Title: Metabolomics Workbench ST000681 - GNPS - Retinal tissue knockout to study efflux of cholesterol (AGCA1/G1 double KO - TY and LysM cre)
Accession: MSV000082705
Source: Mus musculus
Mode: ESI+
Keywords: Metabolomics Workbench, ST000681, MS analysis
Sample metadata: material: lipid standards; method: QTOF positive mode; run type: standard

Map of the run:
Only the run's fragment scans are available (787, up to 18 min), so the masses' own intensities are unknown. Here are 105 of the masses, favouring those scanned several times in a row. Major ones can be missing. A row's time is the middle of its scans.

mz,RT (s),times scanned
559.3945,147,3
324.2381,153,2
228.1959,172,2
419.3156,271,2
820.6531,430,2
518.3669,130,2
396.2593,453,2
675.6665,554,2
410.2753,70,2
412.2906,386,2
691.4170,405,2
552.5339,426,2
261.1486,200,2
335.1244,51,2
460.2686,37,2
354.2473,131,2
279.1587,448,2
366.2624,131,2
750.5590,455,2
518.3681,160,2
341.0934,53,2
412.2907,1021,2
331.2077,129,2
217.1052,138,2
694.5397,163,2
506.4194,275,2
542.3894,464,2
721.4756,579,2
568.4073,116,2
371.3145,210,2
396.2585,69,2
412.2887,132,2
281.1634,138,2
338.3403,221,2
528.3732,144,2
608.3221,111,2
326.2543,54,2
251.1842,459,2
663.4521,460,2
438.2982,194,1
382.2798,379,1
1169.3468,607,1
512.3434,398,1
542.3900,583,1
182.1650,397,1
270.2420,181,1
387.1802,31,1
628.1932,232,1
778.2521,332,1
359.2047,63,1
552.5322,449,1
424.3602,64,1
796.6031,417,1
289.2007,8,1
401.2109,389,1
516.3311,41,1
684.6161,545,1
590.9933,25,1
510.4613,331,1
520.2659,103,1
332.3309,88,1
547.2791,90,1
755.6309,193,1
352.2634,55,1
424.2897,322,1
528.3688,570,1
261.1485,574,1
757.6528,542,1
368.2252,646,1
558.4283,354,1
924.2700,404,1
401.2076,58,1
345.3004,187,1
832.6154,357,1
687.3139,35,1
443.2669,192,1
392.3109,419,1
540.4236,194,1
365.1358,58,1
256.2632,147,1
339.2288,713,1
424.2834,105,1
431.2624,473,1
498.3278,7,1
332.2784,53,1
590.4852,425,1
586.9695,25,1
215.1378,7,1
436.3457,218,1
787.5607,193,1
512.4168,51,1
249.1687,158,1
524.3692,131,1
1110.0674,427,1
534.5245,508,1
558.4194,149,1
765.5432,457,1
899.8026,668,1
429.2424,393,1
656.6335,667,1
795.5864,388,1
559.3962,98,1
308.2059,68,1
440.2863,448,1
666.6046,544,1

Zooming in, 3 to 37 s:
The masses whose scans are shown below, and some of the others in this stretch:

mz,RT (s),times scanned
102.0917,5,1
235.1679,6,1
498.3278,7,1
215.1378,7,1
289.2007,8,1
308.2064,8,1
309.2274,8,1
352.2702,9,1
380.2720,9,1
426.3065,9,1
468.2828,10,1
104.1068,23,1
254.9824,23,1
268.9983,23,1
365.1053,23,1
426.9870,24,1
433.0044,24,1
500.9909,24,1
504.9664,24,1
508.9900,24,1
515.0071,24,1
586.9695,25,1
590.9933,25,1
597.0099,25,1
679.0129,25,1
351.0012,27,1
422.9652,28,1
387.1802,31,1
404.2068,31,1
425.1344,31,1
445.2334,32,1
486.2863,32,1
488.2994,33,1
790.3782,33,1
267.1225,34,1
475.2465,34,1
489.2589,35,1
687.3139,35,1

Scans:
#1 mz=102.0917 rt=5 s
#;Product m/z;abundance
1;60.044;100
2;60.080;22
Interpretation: Fragment formulas: 60.080 C3H10N+, 60.044 C2H6NO+. Tentative composition C5H12NO+.

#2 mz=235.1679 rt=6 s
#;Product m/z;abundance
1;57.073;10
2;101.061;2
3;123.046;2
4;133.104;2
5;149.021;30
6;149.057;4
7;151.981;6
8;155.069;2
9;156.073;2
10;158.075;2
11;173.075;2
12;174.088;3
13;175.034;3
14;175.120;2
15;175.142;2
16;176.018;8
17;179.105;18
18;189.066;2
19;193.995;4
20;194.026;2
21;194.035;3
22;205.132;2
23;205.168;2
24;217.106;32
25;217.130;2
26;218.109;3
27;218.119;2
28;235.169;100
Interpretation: The ion is C15H23O2+. This scan alone may not settle the call.

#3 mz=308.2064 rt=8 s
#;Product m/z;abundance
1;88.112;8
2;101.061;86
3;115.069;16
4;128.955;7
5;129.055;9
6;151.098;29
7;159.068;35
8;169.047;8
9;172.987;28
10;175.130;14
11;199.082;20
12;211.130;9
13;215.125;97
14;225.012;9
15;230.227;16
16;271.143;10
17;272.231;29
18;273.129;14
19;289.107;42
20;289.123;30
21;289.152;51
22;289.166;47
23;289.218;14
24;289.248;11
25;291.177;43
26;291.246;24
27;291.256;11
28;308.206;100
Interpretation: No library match. No confident formula. Neutral losses: HCl to 272.231. By mass alone: 101.061 C5H9O2+, 88.112 C5H14N+.

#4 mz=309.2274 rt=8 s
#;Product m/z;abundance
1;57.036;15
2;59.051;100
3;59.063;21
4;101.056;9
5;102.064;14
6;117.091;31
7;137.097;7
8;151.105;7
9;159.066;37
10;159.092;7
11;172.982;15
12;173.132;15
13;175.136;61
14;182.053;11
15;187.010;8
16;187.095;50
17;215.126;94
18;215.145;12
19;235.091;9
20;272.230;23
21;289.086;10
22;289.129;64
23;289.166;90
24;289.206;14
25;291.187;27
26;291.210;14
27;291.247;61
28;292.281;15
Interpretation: Tentative composition C15H33O6+. Another ion of the same compound would help confirm this. Some main peaks are unassigned, so the spectrum may be mixed.

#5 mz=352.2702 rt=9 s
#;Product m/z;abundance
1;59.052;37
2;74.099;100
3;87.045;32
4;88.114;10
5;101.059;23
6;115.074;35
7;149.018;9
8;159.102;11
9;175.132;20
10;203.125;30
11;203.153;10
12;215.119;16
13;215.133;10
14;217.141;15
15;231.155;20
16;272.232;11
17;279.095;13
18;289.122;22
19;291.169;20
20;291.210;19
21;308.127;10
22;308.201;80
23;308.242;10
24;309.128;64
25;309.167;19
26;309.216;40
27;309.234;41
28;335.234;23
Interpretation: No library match. No confident formula. By mass alone: 87.045 C4H7O2+.

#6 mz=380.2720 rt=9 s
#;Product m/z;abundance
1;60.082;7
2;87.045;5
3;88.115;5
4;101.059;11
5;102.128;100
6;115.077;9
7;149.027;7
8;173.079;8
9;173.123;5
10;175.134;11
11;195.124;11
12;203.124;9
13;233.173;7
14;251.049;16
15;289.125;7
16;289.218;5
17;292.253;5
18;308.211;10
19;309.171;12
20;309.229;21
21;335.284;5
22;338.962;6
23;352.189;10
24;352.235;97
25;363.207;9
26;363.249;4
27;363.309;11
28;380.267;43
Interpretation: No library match. Ranked ion formulas (unconfirmed): C24H34N3O+ 0.29. By mass alone: 102.128 C6H16N+, 87.045 C4H7O2+.

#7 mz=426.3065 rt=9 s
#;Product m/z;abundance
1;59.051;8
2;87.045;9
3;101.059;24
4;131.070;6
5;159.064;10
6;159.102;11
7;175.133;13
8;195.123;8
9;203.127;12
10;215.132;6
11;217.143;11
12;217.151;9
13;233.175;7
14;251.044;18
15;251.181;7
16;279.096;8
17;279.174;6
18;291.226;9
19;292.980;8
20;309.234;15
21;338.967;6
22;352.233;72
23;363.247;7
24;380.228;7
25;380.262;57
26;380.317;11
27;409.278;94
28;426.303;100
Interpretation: Tentative composition C20H44NO8+. The call may need more than this one scan.

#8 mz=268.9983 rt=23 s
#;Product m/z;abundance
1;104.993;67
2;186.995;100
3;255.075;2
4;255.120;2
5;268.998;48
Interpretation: Reads as salt cluster ion (C6H9O6Na4+). This scan alone may not settle the call.

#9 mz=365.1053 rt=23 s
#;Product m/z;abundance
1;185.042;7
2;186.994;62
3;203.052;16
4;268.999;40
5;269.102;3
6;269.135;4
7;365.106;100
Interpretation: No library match. No confident formula. Neutral losses: C6H10O5 to 203.052, C6H12O6 to 185.042.

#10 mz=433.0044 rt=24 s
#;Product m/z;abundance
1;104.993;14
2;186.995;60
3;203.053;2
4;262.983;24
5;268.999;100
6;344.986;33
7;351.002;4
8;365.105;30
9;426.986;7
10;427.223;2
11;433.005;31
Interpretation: Reads as salt cluster ion (C10H15O10Na6+).

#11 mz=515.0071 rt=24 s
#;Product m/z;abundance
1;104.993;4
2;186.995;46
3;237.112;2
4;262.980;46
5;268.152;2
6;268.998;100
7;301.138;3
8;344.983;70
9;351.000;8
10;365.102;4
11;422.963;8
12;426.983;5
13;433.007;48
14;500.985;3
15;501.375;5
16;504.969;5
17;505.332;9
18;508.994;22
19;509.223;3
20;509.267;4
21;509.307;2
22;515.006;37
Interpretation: Reads as salt cluster ion (C12H18O12Na7+). This scan alone may not settle the call.

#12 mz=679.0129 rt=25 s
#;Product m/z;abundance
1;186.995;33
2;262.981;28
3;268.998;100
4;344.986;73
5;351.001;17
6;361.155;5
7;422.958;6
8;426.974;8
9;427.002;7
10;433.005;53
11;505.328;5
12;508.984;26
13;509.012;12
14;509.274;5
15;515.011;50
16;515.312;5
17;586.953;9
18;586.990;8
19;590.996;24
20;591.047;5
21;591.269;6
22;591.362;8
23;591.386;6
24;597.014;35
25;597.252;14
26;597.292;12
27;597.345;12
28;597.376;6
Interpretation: Reads as salt cluster ion (C16H24O16Na9+). This scan alone may not settle the call.

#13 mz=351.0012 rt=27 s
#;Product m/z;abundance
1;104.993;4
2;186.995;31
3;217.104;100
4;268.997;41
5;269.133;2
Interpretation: Reads as salt cluster ion (C8H12O8Na5+). This scan alone may not settle the call.

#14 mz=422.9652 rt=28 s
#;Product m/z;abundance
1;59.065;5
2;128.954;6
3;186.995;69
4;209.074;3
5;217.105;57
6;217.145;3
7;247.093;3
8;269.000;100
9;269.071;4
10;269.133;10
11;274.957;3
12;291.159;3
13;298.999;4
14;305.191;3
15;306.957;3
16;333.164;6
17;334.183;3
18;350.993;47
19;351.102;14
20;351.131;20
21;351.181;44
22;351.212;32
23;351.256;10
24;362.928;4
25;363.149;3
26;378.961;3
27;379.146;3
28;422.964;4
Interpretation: Tentative composition C16H10Cl2NaO8+.

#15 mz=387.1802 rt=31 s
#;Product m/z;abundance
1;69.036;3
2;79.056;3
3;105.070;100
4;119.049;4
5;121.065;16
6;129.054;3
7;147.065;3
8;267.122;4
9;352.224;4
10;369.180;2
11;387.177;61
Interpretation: Assigned ions: 121.065 C8H9O+, 119.049 C8H7O+, 105.070 C8H9+. Likely formula C22H26O6 ([M+H]+, ion C22H27O6+).
Candidates for C22H26O6 [M+H]+, with the chance of each: Cc1ccc(C2OC3COC(c4ccc(C)cc4)OC3C(C(O)CO)O2)cc1, p=0.51 | Cc1ccc(C2OCC(C3OC(c4ccc(C)cc4)OC3C(O)CO)O2)cc1, p=0.05 | Cc1ccc(C2OCC(C(O)C(O)C3COC(c4ccc(C)cc4)O3)O2)cc1, p=0.04 | something else, p=0.40

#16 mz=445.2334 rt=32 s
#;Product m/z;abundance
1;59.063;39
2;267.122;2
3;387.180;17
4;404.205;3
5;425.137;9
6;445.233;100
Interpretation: The ion is C24H33N2O6+. Another ion of the same compound would help confirm this.

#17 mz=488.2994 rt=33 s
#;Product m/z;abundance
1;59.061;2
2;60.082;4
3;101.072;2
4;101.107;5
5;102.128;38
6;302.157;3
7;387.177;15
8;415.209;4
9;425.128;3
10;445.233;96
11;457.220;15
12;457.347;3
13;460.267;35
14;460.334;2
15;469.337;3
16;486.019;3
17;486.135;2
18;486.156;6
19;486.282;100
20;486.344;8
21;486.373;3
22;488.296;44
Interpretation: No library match. No confident formula. Neutral losses: C2H4 to 460.267. By mass alone: 102.128 C6H16N+.

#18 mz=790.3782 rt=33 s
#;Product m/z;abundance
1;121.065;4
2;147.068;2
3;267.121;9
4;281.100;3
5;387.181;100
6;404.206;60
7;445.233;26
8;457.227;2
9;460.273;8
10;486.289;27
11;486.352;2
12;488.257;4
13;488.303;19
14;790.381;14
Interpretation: Comes out with scan 15, and together they fit one molecule, C22H26O6, as [M+H]+ there and [2M+NH4]+ here. That would make the ion C44H56NO12+.

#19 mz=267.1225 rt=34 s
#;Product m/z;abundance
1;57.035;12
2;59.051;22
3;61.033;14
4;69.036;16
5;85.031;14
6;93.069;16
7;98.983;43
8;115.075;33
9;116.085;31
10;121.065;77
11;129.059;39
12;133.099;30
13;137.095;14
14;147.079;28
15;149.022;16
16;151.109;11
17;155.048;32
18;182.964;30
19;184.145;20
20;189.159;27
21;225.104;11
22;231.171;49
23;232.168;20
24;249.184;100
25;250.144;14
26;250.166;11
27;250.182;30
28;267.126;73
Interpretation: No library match. No confident formula. Neutral losses: C6H10O4 to 121.065.

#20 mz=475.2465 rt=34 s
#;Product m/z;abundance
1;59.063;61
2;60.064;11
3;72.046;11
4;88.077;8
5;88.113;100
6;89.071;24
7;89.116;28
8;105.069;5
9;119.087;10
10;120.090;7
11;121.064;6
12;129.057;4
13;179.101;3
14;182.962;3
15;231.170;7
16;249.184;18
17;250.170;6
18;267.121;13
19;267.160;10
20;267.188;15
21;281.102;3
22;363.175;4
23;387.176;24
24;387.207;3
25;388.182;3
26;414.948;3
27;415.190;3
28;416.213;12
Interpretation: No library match. No confident formula. By mass alone: 89.071 C3H9N2O+, 88.113 C5H14N+, 88.077 C4H10NO+.

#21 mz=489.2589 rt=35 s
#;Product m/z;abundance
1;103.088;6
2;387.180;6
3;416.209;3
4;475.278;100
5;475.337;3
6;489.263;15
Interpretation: Tentative composition C26H37N2O7+. Another ion of the same compound would help confirm this. Some main peaks are unassigned, so the spectrum may be mixed.

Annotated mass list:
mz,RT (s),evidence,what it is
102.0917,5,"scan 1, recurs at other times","tentatively C5H12NO+ (perhaps background, or a peak's tail)"
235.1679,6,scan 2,probably C15H23O2+
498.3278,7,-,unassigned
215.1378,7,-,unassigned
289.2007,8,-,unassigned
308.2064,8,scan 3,unassigned
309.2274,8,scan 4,tentatively C15H33O6+ (the spectrum may be mixed)
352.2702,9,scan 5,unassigned
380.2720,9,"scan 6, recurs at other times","unassigned (perhaps background, or a peak's tail)"
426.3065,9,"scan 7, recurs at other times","tentatively C20H44NO8+ (perhaps background, or a peak's tail)"
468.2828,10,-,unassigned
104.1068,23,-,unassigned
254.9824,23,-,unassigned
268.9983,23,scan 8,probably a salt cluster ion
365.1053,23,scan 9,unassigned
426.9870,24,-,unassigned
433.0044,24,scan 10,probably a salt cluster ion
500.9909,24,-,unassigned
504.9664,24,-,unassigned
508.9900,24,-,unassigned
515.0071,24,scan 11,probably a salt cluster ion
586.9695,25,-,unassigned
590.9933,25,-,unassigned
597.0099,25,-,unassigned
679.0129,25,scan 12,probably a salt cluster ion
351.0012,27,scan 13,probably a salt cluster ion
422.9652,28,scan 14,tentatively C16H10Cl2NaO8+
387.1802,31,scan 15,probably C22H26O6 [M+H]+
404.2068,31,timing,probably [M+NH4]+ of the molecule that gives 387.1802 (C22H26O6)
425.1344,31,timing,probably [M+K]+ of the molecule that gives 387.1802 (C22H26O6)
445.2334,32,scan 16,probably C24H33N2O6+
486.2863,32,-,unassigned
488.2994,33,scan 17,unassigned
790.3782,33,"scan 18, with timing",probably [2M+NH4]+ of the molecule that gives 387.1802 (C22H26O6)
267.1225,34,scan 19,unassigned
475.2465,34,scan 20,unassigned
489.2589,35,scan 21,tentatively C26H37N2O7+ (the spectrum may be mixed)
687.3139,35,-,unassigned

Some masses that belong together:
- At 31 s, 4 masses probably come from one molecule, C22H26O6: 387.1802 [M+H]+, 404.2068 [M+NH4]+, 425.1344 [M+K]+ and 790.3782 [2M+NH4]+.